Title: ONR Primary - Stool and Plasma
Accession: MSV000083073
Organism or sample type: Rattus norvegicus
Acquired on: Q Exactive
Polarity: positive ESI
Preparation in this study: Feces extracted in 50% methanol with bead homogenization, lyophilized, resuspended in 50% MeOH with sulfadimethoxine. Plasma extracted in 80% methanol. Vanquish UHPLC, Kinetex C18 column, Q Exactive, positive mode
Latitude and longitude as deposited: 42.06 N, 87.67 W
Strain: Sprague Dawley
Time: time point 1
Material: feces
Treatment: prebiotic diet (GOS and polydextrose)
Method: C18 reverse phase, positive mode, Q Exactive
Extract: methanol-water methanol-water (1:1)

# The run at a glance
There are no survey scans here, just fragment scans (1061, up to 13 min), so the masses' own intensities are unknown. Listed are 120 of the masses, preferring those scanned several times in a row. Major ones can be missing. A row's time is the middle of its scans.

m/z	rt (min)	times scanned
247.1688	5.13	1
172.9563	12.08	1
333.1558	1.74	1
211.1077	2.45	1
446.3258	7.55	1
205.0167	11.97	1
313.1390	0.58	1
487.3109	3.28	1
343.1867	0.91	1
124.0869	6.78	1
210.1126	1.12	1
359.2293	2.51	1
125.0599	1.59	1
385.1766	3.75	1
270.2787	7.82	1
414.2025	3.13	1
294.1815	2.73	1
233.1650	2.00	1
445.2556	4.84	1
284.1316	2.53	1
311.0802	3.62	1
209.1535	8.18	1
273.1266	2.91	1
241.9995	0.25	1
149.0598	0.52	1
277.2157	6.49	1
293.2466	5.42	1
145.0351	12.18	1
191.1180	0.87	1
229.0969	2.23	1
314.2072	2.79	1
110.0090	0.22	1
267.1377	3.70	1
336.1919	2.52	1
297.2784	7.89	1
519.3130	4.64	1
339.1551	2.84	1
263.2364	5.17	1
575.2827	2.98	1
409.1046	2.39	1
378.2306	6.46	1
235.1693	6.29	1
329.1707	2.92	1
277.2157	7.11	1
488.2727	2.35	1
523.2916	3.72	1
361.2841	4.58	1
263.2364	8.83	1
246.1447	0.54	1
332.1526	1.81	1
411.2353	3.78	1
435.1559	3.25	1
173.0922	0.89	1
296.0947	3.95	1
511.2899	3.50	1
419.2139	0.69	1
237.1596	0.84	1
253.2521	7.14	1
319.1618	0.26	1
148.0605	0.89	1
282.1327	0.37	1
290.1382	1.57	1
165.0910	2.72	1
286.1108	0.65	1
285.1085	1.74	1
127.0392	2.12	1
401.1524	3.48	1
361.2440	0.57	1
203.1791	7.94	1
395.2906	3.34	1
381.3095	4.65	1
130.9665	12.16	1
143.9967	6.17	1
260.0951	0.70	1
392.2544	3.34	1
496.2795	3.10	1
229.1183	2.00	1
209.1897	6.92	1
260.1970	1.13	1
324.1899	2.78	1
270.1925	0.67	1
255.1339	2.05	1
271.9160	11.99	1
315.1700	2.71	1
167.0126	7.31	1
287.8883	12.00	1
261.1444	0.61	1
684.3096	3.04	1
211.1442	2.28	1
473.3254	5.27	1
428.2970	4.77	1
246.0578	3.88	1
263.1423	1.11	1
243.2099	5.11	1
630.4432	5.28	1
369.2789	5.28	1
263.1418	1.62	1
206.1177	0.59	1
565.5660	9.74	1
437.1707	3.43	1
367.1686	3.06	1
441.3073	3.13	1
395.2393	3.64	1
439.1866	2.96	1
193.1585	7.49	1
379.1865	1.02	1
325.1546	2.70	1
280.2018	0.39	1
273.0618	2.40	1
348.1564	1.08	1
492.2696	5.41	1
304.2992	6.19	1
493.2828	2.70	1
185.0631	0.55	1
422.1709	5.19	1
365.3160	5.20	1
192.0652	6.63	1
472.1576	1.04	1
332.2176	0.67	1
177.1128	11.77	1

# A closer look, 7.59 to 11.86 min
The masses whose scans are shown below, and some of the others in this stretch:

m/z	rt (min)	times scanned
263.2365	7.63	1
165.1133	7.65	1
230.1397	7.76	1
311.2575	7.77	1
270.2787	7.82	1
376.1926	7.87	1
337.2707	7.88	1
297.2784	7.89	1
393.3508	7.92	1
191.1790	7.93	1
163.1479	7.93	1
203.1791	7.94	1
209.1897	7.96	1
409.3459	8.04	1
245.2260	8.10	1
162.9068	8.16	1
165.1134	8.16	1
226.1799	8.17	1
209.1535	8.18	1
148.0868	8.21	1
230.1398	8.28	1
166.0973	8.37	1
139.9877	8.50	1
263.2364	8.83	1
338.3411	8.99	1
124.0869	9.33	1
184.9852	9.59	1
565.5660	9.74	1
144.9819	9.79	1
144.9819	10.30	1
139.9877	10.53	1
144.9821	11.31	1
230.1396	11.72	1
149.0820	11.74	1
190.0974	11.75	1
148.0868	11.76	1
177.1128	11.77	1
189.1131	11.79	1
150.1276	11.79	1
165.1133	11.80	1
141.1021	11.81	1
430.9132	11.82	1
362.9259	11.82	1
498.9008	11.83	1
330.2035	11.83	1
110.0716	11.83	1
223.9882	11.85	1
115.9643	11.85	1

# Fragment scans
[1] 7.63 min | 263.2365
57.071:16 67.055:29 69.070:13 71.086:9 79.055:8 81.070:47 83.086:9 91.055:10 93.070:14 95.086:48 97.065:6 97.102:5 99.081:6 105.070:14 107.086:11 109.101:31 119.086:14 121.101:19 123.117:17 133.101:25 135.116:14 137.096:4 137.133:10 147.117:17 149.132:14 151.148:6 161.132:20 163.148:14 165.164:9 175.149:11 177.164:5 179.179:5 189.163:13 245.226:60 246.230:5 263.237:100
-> Ion formula C18H31O+; adduct and structure open. Likely class: Fatty Acyls.
Fragment ions:
- 57.071 = C4H9+
- 67.055 = C5H7+
- 69.070 = C5H9+
- 71.086 = C5H11+
- 79.055 = C6H7+
- 81.070 = C6H9+
- 83.086 = C6H11+
- 91.055 = C7H7+
- 93.070 = C7H9+
- 95.086 = C7H11+
- 97.065 = C6H9O+
- 97.102 = C7H13+
- 99.081 = C6H11O+
- 105.070 = C8H9+
- 107.086 = C8H11+
- 109.101 = C8H13+
- 119.086 = C9H11+
- 121.101 = C9H13+
- 123.117 = C9H15+
- 133.101 = C10H13+
- 135.116 = C10H15+
- 137.096 = C9H13O+
- 137.133 = C10H17+
- 147.117 = C11H15+
- 149.132 = C11H17+
- 151.148 = C11H19+
- 161.132 = C12H17+
- 163.148 = C12H19+
- 165.164 = C12H21+ (loss of C6H10O)
- 175.149 = C13H19+ (loss of C5H12O)
- 177.164 = C13H21+ (loss of C5H10O)
- 179.179 = C13H23+ (loss of C5H8O)
- 189.163 = C14H21+ (loss of C4H10O)
- 245.226 = C18H29+ (loss of H2O)
- 263.237 = C18H31O+ precursor

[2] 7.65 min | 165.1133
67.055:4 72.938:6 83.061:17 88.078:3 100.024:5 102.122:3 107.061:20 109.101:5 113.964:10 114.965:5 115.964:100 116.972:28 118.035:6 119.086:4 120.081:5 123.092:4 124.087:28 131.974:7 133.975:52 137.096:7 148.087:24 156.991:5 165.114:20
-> Best ion formula, uncertain: C8H13N4+. Some main peaks are unassigned, so the spectrum may be mixed.

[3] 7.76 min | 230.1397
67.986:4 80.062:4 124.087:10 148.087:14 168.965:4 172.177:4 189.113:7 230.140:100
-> Ion formula C12H16N5+; adduct and structure open. A better scan would help confirm this.
Fragment ions:
- 124.087 = C6H10N3+
- 148.087 = C8H10N3+ (loss of C4H6N2)
- 189.113 = C10H13N4+ (loss of C2H3N)
- 230.140 = C12H16N5+ precursor

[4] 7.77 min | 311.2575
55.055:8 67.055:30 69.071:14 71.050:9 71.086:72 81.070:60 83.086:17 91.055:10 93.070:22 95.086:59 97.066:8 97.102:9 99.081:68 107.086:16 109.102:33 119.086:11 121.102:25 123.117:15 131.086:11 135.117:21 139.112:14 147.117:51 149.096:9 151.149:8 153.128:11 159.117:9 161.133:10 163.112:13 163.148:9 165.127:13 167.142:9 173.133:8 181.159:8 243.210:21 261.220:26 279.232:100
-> Tentatively the lipid FA 18:2;O methyl ester (C19H34O3, [M+H]+).
Fragment ions:
- 55.055 = C4H7+
- 67.055 = C5H7+
- 69.071 = C5H9+
- 71.050 = C4H7O+
- 71.086 = C5H11+
- 81.070 = C6H9+
- 83.086 = C6H11+
- 91.055 = C7H7+
- 93.070 = C7H9+
- 95.086 = C7H11+
- 97.066 = C6H9O+
- 97.102 = C7H13+
- 99.081 = C6H11O+
- 107.086 = C8H11+
- 109.102 = C8H13+
- 119.086 = C9H11+
- 121.102 = C9H13+
- 123.117 = C9H15+
- 131.086 = C10H11+
- 135.117 = C10H15+
- 139.112 = C9H15O+
- 147.117 = C11H15+
- 149.096 = C10H13O+
- 151.149 = C11H19+
- 153.128 = C10H17O+
- 159.117 = C12H15+
- 161.133 = C12H17+
- 163.112 = C11H15O+
- 163.148 = C12H19+
- 165.127 = C11H17O+
- 181.159 = C12H21O+
- 243.210 = C18H27+
- 279.232 = C18H31O2+ (loss of CH4O)

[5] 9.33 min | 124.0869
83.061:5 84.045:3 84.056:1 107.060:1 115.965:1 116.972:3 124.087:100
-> Ion formula C6H10N3+; adduct and structure open.

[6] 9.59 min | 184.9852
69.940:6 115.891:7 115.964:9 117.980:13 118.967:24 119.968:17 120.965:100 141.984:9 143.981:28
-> Reads as inorganic or metal-containing ion.

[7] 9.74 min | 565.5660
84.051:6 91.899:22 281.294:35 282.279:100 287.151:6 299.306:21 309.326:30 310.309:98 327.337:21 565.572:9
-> [M+H]+ of C36H72N2O2; probably N-[2-(hexadecanoylamino)ethyl]octadecanamide, CCCCCCCCCCCCCCCCCC(=O)NCCNC(=O)CCCCCCCCCCCCCCC or a near isomer. Likely class: Fatty Acyls.
Fragment ions:
- 282.279 = C18H36NO+
- 299.306 = C18H39N2O+
- 309.326 = C20H41N2+
- 310.309 = C20H40NO+
- 327.337 = C20H43N2O+
- 565.572 = C36H73N2O2+ precursor

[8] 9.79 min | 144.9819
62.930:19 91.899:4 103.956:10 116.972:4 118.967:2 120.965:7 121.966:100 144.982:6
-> Reads as inorganic or metal-containing ion.

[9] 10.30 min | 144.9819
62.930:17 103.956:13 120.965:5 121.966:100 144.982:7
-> Reads as inorganic or metal-containing ion.

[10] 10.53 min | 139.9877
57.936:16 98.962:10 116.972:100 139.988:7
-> Reads as inorganic or metal-containing ion.

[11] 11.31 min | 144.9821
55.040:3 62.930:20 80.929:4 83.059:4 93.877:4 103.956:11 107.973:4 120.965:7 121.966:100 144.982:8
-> Reads as inorganic or metal-containing ion.

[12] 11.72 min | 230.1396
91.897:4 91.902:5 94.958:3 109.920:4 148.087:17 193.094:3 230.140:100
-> Ion formula C12H16N5+; adduct and structure open. A better scan would help confirm this.

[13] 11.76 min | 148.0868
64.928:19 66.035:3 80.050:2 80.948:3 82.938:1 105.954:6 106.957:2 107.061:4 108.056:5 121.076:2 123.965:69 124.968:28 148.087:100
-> Best ion formula, uncertain: C8H10N3+. Possibly formed in the source.

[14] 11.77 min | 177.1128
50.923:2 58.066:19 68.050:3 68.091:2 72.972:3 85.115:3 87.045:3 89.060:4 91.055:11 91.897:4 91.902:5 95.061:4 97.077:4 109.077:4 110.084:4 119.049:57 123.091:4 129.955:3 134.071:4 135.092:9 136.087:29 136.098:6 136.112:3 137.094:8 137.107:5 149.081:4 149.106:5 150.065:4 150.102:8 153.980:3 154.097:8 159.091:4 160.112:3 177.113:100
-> Best ion formula, uncertain: C9H13N4+.
Fragment ions:
- 58.066 = C3H8N+
- 68.050 = C4H6N+
- 91.055 = C7H7+ (loss of C2H6N4)
- 95.061 = C5H7N2+ (loss of C4H6N2)
- 97.077 = C5H9N2+ (loss of C4H4N2)
- 109.077 = C6H9N2+ (loss of C3H4N2)
- 123.091 = C7H11N2+ (loss of C2H2N2)
- 134.071 = C7H8N3+ (loss of C2H5N)
- 135.092 = C8H11N2+ (loss of CH2N2)
- 136.087 = C7H10N3+ (loss of C2H3N)
- 137.094 = C7H11N3+•
- 137.107 = C8H13N2+ (loss of CN2)
- 149.081 = C7H9N4+ (loss of C2H4)
- 150.102 = C8H12N3+ (loss of HCN)
- 177.113 = C9H13N4+ precursor

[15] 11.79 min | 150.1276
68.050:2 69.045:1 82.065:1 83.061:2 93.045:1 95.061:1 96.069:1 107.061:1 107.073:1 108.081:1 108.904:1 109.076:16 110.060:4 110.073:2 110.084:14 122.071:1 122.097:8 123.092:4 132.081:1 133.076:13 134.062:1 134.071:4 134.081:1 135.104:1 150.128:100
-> Ion formula C10H16N+; adduct and structure open.

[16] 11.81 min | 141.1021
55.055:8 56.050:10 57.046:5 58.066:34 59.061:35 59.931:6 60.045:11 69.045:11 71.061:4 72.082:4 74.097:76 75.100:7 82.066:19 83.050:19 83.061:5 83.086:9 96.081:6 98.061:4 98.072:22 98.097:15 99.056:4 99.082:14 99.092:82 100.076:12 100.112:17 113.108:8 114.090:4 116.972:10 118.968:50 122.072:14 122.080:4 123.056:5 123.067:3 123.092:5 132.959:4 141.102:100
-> Ion C7H13N2O+, likely [M+H]+ of C7H12N2O; structure open.
Fragment ions:
- 55.055 = C4H7+ (loss of C3H6N2O)
- 56.050 = C3H6N+ (loss of C4H7NO)
- 57.046 = C2H5N2+ (loss of C5H8O)
- 58.066 = C3H8N+ (loss of C4H5NO)
- 59.061 = C2H7N2+ (loss of C5H6O)
- 60.045 = C2H6NO+ (loss of C5H7N)
- 69.045 = C3H5N2+ (loss of C4H8O)
- 71.061 = C3H7N2+ (loss of C4H6O)
- 72.082 = C4H10N+ (loss of C3H3NO)
- 74.097 = C4H12N+ (loss of C3HNO)
- 82.066 = C5H8N+ (loss of C2H5NO)
- 83.050 = C5H7O+ (loss of C2H6N2)
- 83.061 = C4H7N2+ (loss of C3H6O)
- 83.086 = C6H11+ (loss of CH2N2O)
- 96.081 = C6H10N+ (loss of CH3NO)
- 98.061 = C5H8NO+ (loss of C2H5N)
- 98.097 = C6H12N+ (loss of HNCO)
- 99.056 = C4H7N2O+ (loss of C3H6)
- 99.092 = C5H11N2+ (loss of C2H2O)
- 100.076 = C5H10NO+ (loss of C2H3N)
- 113.108 = C6H13N2+ (loss of CO)
- 123.092 = C7H11N2+ (loss of H2O)
- 141.102 = C7H13N2O+ precursor

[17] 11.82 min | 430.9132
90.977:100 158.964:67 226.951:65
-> Reads as salt cluster ion.

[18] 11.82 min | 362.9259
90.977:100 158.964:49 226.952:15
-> Reads as salt cluster ion.

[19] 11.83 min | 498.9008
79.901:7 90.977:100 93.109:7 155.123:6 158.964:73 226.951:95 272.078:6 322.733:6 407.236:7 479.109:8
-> Reads as salt cluster ion.

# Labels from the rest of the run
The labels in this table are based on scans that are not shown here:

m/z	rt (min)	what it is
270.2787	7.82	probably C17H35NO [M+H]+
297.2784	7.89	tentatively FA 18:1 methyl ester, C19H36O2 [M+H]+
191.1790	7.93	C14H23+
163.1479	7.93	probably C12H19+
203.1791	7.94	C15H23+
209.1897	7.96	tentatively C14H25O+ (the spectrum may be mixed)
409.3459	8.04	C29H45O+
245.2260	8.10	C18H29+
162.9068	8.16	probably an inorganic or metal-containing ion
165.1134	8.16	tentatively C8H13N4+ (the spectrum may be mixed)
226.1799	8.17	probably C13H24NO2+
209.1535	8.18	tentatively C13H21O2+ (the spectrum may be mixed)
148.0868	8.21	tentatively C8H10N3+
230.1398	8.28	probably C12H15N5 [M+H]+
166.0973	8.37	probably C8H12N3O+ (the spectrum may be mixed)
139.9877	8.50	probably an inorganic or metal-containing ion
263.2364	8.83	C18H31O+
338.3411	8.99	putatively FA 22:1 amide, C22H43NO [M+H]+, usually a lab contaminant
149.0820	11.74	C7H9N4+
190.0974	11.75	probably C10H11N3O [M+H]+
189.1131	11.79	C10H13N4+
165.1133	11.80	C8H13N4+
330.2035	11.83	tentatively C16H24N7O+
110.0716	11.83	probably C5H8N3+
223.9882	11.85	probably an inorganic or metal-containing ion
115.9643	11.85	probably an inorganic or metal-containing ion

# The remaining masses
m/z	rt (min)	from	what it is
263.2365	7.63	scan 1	C18H31O+
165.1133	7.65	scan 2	tentatively C8H13N4+ (the spectrum may be mixed)
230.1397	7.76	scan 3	probably C12H16N5+
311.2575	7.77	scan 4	tentatively FA 18:2;O methyl ester, C19H34O3 [M+H]+
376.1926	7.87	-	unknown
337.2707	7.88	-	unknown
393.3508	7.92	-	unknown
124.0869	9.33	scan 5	probably C6H10N3+
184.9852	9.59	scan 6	probably an inorganic or metal-containing ion
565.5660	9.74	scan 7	likely N-[2-(hexadecanoylamino)ethyl]octadecanamide or an isomer, C36H72N2O2 [M+H]+, usually a lab contaminant
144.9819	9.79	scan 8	probably an inorganic or metal-containing ion
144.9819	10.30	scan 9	probably an inorganic or metal-containing ion
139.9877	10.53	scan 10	probably an inorganic or metal-containing ion
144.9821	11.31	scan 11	probably an inorganic or metal-containing ion
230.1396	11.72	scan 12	probably C12H16N5+
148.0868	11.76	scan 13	tentatively C8H10N3+
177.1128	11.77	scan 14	tentatively C9H13N4+
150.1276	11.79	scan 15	probably C10H16N+
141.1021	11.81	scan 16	probably C7H12N2O [M+H]+
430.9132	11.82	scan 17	probably a salt cluster ion
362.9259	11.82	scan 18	probably a salt cluster ion
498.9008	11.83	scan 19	probably a salt cluster ion